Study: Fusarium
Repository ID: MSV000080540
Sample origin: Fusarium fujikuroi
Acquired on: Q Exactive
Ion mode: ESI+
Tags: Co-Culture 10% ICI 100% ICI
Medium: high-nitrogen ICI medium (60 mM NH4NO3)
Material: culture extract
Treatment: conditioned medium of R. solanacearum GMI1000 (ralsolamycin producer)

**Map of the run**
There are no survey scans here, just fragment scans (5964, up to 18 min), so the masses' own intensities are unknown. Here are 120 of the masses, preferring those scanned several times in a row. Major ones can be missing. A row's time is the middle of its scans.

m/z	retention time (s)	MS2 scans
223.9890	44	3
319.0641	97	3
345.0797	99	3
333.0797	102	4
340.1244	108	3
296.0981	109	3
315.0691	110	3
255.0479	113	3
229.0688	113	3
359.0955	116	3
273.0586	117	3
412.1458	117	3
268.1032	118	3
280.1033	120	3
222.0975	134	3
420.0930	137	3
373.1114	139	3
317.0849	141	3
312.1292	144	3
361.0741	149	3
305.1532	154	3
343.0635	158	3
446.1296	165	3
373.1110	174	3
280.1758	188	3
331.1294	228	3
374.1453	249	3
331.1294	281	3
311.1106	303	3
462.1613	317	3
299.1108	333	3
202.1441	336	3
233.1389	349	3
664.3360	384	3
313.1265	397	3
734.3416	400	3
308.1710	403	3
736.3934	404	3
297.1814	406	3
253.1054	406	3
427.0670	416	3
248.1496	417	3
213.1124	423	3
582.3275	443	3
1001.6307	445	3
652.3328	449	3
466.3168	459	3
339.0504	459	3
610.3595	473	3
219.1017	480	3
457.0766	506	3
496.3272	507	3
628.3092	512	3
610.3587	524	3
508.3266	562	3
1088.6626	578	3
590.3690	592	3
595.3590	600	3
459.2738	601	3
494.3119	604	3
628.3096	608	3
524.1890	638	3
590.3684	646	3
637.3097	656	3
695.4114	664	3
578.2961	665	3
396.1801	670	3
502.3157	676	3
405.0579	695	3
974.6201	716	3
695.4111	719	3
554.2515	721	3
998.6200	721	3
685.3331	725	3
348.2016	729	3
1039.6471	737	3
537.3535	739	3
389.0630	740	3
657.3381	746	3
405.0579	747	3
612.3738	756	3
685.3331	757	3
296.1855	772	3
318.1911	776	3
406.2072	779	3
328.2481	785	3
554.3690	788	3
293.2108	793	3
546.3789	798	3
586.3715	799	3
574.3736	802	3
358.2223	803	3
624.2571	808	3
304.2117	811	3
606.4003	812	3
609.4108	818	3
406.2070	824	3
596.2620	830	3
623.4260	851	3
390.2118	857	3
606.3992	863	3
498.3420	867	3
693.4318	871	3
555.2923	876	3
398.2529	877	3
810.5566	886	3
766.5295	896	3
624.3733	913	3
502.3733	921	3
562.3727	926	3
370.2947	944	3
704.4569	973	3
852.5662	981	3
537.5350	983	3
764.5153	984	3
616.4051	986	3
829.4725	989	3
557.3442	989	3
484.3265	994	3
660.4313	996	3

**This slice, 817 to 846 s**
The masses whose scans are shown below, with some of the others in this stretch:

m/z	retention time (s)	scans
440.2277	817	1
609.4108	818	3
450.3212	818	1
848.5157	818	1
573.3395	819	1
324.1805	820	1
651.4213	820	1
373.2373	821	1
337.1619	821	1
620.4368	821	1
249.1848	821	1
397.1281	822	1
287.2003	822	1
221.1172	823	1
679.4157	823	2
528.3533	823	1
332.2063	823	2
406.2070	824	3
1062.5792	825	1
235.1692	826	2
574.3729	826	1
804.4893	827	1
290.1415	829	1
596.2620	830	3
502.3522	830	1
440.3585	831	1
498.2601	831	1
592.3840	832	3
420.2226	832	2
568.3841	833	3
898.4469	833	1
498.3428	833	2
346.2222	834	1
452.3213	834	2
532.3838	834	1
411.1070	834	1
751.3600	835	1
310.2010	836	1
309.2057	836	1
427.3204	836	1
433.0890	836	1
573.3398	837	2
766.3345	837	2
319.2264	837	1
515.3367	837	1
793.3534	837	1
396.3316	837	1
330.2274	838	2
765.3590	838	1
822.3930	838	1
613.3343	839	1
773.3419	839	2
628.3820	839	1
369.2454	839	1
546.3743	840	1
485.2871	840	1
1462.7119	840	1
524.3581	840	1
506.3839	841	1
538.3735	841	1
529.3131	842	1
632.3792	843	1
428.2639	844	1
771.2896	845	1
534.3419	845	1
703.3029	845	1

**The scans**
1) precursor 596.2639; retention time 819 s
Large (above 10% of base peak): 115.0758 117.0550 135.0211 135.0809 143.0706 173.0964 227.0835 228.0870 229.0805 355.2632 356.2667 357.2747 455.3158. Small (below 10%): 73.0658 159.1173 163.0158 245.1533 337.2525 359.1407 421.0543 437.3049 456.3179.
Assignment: Likely formula C30H39ClO9 ([M+NH4]+, ion C30H43ClNO9+). Likely class: Benzene and substituted derivatives.
Assigned peaks:
73.0658 C4H9O+
115.0758 C6H11O2+
117.0550 C5H9O3+
135.0211 C5H8ClO2+
135.0809 C9H11O+
159.1173 C12H15+
163.0158 C6H8ClO3+
173.0964 C12H13O+
227.0835 C12H16ClO2+
355.2632 C24H35O2+
359.1407 C21H24ClO3+
437.3049 C29H41O3+
455.3158 C29H43O4+

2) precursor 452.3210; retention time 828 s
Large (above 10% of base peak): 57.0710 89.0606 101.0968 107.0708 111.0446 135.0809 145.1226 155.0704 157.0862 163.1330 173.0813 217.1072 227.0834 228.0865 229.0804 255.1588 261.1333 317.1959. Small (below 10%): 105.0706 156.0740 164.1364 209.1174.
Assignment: Ion formula C22H46NO8+; adduct and structure open.
Assigned peaks:
57.0710 C4H9+
89.0606 C4H9O2+
101.0968 C6H13O+
105.0706 C8H9+
107.0708 C4H11O3+
111.0446 C6H7O2+
135.0809 C9H11O+
145.1226 C8H17O2+
155.0704 C8H11O3+
157.0862 C8H13O3+
163.1330 C8H19O3+
173.0813 C8H13O4+
209.1174 C12H17O3+
217.1072 C10H17O5+

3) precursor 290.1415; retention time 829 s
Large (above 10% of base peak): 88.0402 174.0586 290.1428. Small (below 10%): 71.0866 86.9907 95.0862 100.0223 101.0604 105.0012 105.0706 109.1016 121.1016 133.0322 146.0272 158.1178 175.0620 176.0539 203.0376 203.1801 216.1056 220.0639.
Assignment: Likely formula C13H23NO4S ([M+H]+, ion C13H24NO4S+). Likely class: Carboxylic acids and derivatives.
Assigned peaks:
71.0866 C5H11+
88.0402 C3H6NO2+
100.0223 C4H6NS+
133.0322 C5H9O2S+
146.0272 C5H8NO2S+
158.1178 C8H16NO2+
174.0586 C7H12NO2S+
216.1056 C10H18NO2S+ (C3H6O2 lost)
220.0639 C8H14NO4S+ (C5H10 lost)
290.1428 C13H24NO4S+ (precursor)

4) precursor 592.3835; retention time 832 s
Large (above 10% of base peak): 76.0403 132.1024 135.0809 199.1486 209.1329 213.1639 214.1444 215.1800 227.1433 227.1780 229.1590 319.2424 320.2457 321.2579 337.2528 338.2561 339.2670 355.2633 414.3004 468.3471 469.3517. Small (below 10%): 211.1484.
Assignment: Likely formula C33H53NO8 ([M+H]+, ion C33H54NO8+). Likely class: Steroids and steroid derivatives.
Structure candidates for C33H53NO8 [M+H]+, most likely first:
CC(CCC(=O)NCC(=O)O)C1CCC2C3C(O)CC4CC(OC(=O)CCCCCC(=O)O)CCC4(C)C3CCC12C (in silico), p=0.07
CC(CCC(=O)NCC(=O)O)C1CCC2C3CCC4CC(OC(=O)CCCCCC(=O)O)CCC4(C)C3CC(O)C12C (in silico), p=0.05
none of these, p=0.88
Assigned peaks:
76.0403 C2H6NO2+
132.1024 C6H14NO2+
135.0809 C9H11O+
199.1486 C15H19+
209.1329 C16H17+
211.1484 C16H19+
213.1639 C16H21+
214.1444 C11H20NO3+
215.1800 C16H23+
227.1433 C16H19O+
229.1590 C16H21O+
319.2424 C24H31+
321.2579 C24H33+
337.2528 C24H33O+
355.2633 C24H35O2+
414.3004 C26H40NO3+
468.3471 C30H46NO3+

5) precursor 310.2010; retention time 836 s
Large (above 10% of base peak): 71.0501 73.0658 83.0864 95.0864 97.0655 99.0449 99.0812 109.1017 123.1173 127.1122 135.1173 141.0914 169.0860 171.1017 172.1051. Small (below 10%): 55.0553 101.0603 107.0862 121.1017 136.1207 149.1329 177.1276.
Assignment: Likely formula C17H24O4 ([M+NH4]+, ion C17H28NO4+).
Assigned peaks:
55.0553 C4H7+
71.0501 C4H7O+
73.0658 C4H9O+
83.0864 C6H11+
95.0864 C7H11+
97.0655 C6H9O+
99.0449 C5H7O2+
99.0812 C6H11O+
101.0603 C5H9O2+
107.0862 C8H11+
109.1017 C8H13+
121.1017 C9H13+
123.1173 C9H15+
127.1122 C8H15O+
135.1173 C10H15+
141.0914 C8H13O2+
149.1329 C11H17+
169.0860 C9H13O3+
171.1017 C9H15O3+
177.1276 C12H17O+

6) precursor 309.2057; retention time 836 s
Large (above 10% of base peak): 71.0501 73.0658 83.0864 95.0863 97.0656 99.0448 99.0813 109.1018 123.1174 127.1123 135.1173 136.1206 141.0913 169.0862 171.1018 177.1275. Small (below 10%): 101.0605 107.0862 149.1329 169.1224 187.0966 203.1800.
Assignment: Likely formula C18H28O4 ([M+H]+, ion C18H29O4+).
Assigned peaks:
71.0501 C4H7O+
73.0658 C4H9O+
83.0864 C6H11+
95.0863 C7H11+
97.0656 C6H9O+
99.0448 C5H7O2+
99.0813 C6H11O+
101.0605 C5H9O2+
107.0862 C8H11+
109.1018 C8H13+
123.1174 C9H15+
127.1123 C8H15O+
135.1173 C10H15+
141.0913 C8H13O2+
149.1329 C11H17+
169.0862 C9H13O3+
169.1224 C10H17O2+
171.1018 C9H15O3+
177.1275 C12H17O+
187.0966 C9H15O4+
203.1800 C15H23+

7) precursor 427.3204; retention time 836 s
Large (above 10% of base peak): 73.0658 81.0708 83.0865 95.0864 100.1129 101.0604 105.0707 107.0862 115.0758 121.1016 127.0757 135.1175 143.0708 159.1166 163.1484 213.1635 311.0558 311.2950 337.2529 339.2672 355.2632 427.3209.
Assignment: Ion formula probably C28H43O3+.
Assigned peaks:
73.0658 C4H9O+
81.0708 C6H9+
83.0865 C6H11+
95.0864 C7H11+
101.0604 C5H9O2+
105.0707 C8H9+
107.0862 C8H11+
115.0758 C6H11O2+
121.1016 C9H13+
127.0757 C7H11O2+
135.1175 C10H15+
159.1166 C12H15+
163.1484 C12H19+
311.2950 C20H39O2+
337.2529 C24H33O+ (C4H10O2 lost)
355.2632 C24H35O2+ (C4H8O lost)
427.3209 C28H43O3+ (precursor)

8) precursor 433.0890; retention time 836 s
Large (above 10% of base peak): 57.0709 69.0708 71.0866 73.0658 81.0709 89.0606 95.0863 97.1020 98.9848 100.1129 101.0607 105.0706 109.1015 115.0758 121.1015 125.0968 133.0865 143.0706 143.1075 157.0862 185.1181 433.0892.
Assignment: Likely formula C22H18O8 ([M+Na]+, ion C22H18NaO8+). A better scan would help confirm this.
Assigned peaks:
57.0709 C4H9+
69.0708 C5H9+
73.0658 C4H9O+
81.0709 C6H9+
89.0606 C4H9O2+
95.0863 C7H11+
101.0607 C5H9O2+
105.0706 C8H9+
115.0758 C6H11O2+
433.0892 C22H18NaO8+ (precursor)

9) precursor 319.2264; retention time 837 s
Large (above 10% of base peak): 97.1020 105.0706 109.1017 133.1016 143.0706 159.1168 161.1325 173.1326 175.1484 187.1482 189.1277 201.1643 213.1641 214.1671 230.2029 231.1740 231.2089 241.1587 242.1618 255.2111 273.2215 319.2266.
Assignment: Ion formula C20H31O3+; adduct and structure open.
Assigned peaks:
97.1020 C7H13+
105.0706 C8H9+
109.1017 C8H13+
133.1016 C10H13+
159.1168 C12H15+
161.1325 C12H17+
173.1326 C13H17+
175.1484 C13H19+
187.1482 C14H19+
189.1277 C13H17O+
201.1643 C15H21+
213.1641 C16H21+
230.2029 C17H26+•
241.1587 C17H21O+
255.2111 C19H27+ (CH2O2 + H2O lost)
273.2215 C19H29O+ (CH2O2 lost)
319.2266 C20H31O3+ (precursor)

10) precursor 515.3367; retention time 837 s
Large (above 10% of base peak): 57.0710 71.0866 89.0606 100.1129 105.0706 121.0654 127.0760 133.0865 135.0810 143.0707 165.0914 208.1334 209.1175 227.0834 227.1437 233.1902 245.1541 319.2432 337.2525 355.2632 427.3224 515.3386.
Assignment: Small ions: 135.0810 C9H11O+, 133.0865 C6H13O3+, 127.0760 C7H11O2+, 121.0654 C8H9O+, 105.0706 C8H9+, 100.1129 C6H14N+, 89.0606 C4H9O2+. Possible markers: 133.0865 (polyethylene glycol unit), 89.0606 (polyethylene glycol unit).

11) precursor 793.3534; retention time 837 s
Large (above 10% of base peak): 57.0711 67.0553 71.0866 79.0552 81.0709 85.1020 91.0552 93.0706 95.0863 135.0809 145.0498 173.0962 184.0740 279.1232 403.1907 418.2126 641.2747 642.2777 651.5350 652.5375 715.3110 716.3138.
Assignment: Precursor loses C6H6 to 715.3110. Small ions: 135.0809 C9H11O+, 95.0863 C7H11+, 93.0706 C7H9+, 91.0552 C7H7+, 85.1020 C6H13+, 79.0552 C6H7+.

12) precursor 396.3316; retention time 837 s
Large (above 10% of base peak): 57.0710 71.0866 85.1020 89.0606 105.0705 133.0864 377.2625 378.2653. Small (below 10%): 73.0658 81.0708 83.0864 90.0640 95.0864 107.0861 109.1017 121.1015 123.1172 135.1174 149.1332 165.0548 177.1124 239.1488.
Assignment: Likely formula C20H42O6 ([M+NH4]+, ion C20H46NO6+). Likely class: Organooxygen compounds.
Structure candidates for C20H42O6 [M+NH4]+, most likely first:
2-[2-[2-[2-(2-decoxyethoxy)ethoxy]ethoxy]ethoxy]ethanol, CCCCCCCCCCOCCOCCOCCOCCOCCO, p=0.28
CCCCCCC(C)CCOCCOCCOCCOCCOCCO, p=0.04
CCCCCCCC(C)COCCOCCOCCOCCOCCO, p=0.04
none of these, p=0.64
Assigned peaks:
57.0710 C4H9+
71.0866 C5H11+
73.0658 C4H9O+
81.0708 C6H9+
83.0864 C6H11+
85.1020 C6H13+
89.0606 C4H9O2+
95.0864 C7H11+
105.0705 C8H9+
107.0861 C8H11+
109.1017 C8H13+
121.1015 C9H13+
123.1172 C9H15+
133.0864 C6H13O3+
135.1174 C10H15+
177.1124 C8H17O4+
239.1488 C10H23O6+

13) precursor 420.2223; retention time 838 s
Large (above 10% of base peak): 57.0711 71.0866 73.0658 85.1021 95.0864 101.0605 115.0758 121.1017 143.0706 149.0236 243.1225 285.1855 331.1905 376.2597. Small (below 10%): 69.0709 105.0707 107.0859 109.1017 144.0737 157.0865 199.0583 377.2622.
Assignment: Likely formula C19H30O9 ([M+NH4]+, ion C19H34NO9+).
Assigned peaks:
57.0711 C4H9+
69.0709 C5H9+
71.0866 C5H11+
73.0658 C4H9O+
85.1021 C6H13+
95.0864 C7H11+
101.0605 C5H9O2+
105.0707 C8H9+
107.0859 C8H11+
109.1017 C8H13+
115.0758 C6H11O2+
121.1017 C9H13+
149.0236 C8H5O3+
157.0865 C8H13O3+

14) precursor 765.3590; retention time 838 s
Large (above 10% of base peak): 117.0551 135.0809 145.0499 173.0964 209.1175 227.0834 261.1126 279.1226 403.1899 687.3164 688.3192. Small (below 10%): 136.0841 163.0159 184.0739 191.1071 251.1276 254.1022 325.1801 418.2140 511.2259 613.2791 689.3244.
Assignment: Precursor loses C6H6 to 687.3164. Small ions: 135.0809 C9H11O+, 117.0551 C5H9O3+.

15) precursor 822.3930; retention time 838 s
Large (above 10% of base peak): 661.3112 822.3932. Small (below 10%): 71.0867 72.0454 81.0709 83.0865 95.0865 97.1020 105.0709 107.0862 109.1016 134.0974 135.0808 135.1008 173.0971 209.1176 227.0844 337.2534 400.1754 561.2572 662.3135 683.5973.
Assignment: Small ions: 135.0808 C9H11O+, 134.0974 C9H12N+, 109.1016 C8H13+, 107.0862 C8H11+, 105.0709 C8H9+, 97.1020 C7H13+, 95.0865 C7H11+, 83.0865 C6H11+, 81.0709 C6H9+.

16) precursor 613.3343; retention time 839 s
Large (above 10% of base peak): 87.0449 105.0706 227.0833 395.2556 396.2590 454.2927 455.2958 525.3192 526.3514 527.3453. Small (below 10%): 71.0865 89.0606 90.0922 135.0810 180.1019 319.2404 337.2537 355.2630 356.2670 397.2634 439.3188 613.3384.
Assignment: Ion formula probably C33H50NaO9+. Another ion of the same compound would help confirm this.
Assigned peaks:
87.0449 C4H7O2+
105.0706 C8H9+
135.0810 C9H11O+
337.2537 C24H33O+
395.2556 C24H36NaO3+
439.3188 C27H44NaO3+
525.3192 C30H46NaO6+ (C3H4O3 lost)
613.3384 C33H50NaO9+ (precursor)

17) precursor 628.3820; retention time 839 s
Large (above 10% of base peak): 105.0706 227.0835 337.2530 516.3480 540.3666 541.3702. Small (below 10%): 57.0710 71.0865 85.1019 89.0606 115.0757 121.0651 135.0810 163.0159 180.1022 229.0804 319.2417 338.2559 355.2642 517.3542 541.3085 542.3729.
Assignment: Ion formula probably C34H55NNaO8+. Likely class: Steroids and steroid derivatives. Another ion of the same compound would help confirm this.
Assigned peaks:
57.0710 C4H9+
71.0865 C5H11+
85.1019 C6H13+
105.0706 C8H9+
115.0757 C6H11O2+
135.0810 C9H11O+
180.1022 C10H14NO2+
337.2530 C24H33O+
355.2642 C24H35O2+
540.3666 C31H51NNaO5+ (C3H4O3 lost)

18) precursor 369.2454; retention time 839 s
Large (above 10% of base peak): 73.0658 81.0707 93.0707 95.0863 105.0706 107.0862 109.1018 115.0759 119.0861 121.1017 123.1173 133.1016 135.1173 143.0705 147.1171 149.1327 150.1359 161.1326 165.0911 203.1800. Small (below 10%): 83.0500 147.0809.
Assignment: Small ions: 161.1326 C12H17+, 149.1327 C11H17+, 147.1171 C11H15+, 135.1173 C10H15+, 133.1016 C10H13+, 123.1173 C9H15+, 121.1017 C9H13+, 119.0861 C9H11+, 115.0759 C6H11O2+, 109.1018 C8H13+, 107.0862 C8H11+, 105.0706 C8H9+, 95.0863 C7H11+, 93.0707 C7H9+, 83.0500 C5H7O+, 81.0707 C6H9+. Tentative formulas, best first: C21H37O3S+, score 0.43.

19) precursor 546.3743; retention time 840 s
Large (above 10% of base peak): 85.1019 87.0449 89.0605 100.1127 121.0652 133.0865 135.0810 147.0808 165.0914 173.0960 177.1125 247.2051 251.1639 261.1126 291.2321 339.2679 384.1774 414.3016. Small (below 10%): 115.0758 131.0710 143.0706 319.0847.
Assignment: Small ions: 135.0810 C9H11O+, 133.0865 C6H13O3+, 131.0710 C6H11O3+, 121.0652 C8H9O+, 115.0758 C6H11O2+, 100.1127 C6H14N+, 89.0605 C4H9O2+, 87.0449 C4H7O2+, 85.1019 C6H13+. Possible markers: 133.0865 (polyethylene glycol unit), 89.0605 (polyethylene glycol unit). Tentative formulas, best first: C27H52N3O8+, score 0.25.

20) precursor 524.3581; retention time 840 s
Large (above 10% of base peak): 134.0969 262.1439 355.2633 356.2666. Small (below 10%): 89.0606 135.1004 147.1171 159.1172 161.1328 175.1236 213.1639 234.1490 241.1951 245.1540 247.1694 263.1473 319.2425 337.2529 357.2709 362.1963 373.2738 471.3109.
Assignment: Ion formula probably C29H50NO7+. Much of the strong signal is not assigned to this ion.

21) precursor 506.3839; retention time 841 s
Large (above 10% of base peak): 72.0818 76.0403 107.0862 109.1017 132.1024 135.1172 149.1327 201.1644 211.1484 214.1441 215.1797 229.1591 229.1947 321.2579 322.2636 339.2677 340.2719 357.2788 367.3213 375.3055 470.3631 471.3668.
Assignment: Likely formula C30H51NO5 ([M+H]+, ion C30H52NO5+). Likely class: Steroids and steroid derivatives.
Assigned peaks:
72.0818 C4H10N+
76.0403 C2H6NO2+
107.0862 C8H11+
109.1017 C8H13+
132.1024 C6H14NO2+
135.1172 C10H15+
149.1327 C11H17+
201.1644 C15H21+
211.1484 C16H19+
214.1441 C11H20NO3+
215.1797 C16H23+
229.1591 C16H21O+
357.2788 C24H37O2+
367.3213 C23H43O3+
375.3055 C28H39+
470.3631 C30H48NO3+ (2 H2O lost)

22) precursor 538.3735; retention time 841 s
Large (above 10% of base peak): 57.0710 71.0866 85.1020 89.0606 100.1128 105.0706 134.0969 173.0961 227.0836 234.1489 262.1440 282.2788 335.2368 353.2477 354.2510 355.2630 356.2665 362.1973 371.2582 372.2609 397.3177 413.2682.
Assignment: Ion formula probably C30H52NO7+.

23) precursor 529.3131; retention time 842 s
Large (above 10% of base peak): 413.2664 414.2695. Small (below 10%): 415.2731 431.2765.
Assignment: Likely formula C29H46O7 ([M+Na]+, ion C29H46NaO7+). Likely class: Steroids and steroid derivatives.
Assigned peaks:
413.2664 C24H38NaO4+
431.2765 C24H40NaO5+ (C5H6O2 lost)

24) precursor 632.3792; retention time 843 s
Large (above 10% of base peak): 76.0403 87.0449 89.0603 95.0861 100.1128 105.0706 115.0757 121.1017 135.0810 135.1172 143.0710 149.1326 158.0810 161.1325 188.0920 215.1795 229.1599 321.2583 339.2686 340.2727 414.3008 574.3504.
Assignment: Tentative formulas, best first: C35H54NO9+, score 0.74. If C35H54NO9+: fragments: 414.3008 C26H40NO3+, 339.2686 C24H35O+, 321.2583 C24H33+, 229.1599 C16H21O+, 215.1795 C16H23+, 188.0920 C8H14NO4+, 161.1325 C12H17+, 158.0810 C7H12NO3+, 149.1326 C11H17+, 135.1172 C10H15+, 135.0810 C9H11O+, 121.1017 C9H13+, 115.0757 C6H11O2+, 105.0706 C8H9+, 95.0861 C7H11+, 87.0449 C4H7O2+.

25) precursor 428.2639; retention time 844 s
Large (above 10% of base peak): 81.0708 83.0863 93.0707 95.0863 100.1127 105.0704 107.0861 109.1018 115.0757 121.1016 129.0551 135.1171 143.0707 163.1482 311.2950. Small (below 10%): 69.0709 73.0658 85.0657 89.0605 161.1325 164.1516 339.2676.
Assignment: Likely formula C22H34O7 ([M+NH4]+, ion C22H38NO7+).
Assigned peaks:
69.0709 C5H9+
73.0658 C4H9O+
81.0708 C6H9+
83.0863 C6H11+
85.0657 C5H9O+
89.0605 C4H9O2+
93.0707 C7H9+
95.0863 C7H11+
105.0704 C8H9+
107.0861 C8H11+
109.1018 C8H13+
115.0757 C6H11O2+
121.1016 C9H13+
129.0551 C6H9O3+
135.1171 C10H15+
161.1325 C12H17+
163.1482 C12H19+

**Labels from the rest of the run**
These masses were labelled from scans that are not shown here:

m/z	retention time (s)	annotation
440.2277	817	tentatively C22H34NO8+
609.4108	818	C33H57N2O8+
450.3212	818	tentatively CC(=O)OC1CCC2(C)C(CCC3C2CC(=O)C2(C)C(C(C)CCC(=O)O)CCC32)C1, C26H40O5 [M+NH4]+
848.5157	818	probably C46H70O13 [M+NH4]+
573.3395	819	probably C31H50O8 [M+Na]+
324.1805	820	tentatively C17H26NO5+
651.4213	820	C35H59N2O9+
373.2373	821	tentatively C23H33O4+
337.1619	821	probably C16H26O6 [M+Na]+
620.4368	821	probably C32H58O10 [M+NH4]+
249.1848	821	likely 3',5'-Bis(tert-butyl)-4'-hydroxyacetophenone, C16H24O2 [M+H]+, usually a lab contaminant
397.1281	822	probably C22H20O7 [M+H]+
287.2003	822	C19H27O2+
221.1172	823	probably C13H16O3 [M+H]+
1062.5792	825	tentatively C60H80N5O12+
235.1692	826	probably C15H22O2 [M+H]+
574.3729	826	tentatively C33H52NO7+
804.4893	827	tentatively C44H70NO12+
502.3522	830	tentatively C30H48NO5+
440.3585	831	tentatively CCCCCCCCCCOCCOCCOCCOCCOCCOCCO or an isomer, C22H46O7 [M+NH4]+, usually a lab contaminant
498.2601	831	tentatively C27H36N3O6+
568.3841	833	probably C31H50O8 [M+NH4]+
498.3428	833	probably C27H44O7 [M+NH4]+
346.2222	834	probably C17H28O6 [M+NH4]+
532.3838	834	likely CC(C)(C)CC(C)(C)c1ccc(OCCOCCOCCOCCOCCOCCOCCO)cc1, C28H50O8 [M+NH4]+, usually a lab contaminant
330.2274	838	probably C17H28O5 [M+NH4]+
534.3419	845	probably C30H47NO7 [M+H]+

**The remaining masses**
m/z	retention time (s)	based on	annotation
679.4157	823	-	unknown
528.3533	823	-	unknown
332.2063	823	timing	probably [M+NH4]+ of the molecule that gives 337.1619 (C16H26O6)
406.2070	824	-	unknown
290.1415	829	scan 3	probably C13H23NO4S [M+H]+
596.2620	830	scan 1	probably C30H39ClO9 [M+NH4]+
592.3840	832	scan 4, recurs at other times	probably C33H53NO8 [M+H]+ (perhaps background, or a peak's tail)
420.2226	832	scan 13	probably C19H30O9 [M+NH4]+
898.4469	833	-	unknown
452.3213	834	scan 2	C22H46NO8+
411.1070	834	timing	probably [M+H]+ of the molecule that gives 433.0890 (C22H18O8)
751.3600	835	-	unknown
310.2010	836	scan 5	probably C17H24O4 [M+NH4]+
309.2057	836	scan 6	probably C18H28O4 [M+H]+
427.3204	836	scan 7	tentatively C28H43O3+
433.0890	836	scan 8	probably C22H18O8 [M+Na]+
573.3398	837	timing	probably [M+Na]+ of the molecule that gives 568.3841 (C31H50O8)
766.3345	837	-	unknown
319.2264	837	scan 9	C20H31O3+
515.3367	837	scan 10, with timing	probably [M+H-2H2O]+ of the molecule that gives 568.3841 (C31H50O8)
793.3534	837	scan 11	unknown
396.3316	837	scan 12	probably C20H42O6 [M+NH4]+
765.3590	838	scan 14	unknown
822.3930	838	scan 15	unknown
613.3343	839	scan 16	tentatively C33H50NaO9+
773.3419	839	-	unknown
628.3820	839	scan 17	tentatively C34H55NNaO8+
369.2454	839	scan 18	unknown
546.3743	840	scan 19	unknown
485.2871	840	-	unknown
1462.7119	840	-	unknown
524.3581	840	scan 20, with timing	probably [M+NH4]+ of the molecule that gives 529.3131 (C29H46O7)
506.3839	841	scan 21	probably C30H51NO5 [M+H]+
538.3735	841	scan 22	tentatively C30H52NO7+
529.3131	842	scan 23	probably C29H46O7 [M+Na]+
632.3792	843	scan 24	unknown
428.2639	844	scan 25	probably C22H34O7 [M+NH4]+
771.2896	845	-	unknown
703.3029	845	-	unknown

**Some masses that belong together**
- At 821 s, 2 masses probably come from one molecule, C16H26O6: 337.1619 [M+Na]+ and 332.2063 [M+NH4]+.
- At 833 s, 3 masses probably come from one molecule, C31H50O8: 568.3841 [M+NH4]+, 573.3398 [M+Na]+ and 515.3367 [M+H-2H2O]+.
- At 836 s, 2 masses probably come from one molecule, C22H18O8: 433.0890 [M+Na]+ and 411.1070 [M+H]+.
- At 842 s, 2 masses probably come from one molecule, C29H46O7: 529.3131 [M+Na]+ and 524.3581 [M+NH4]+.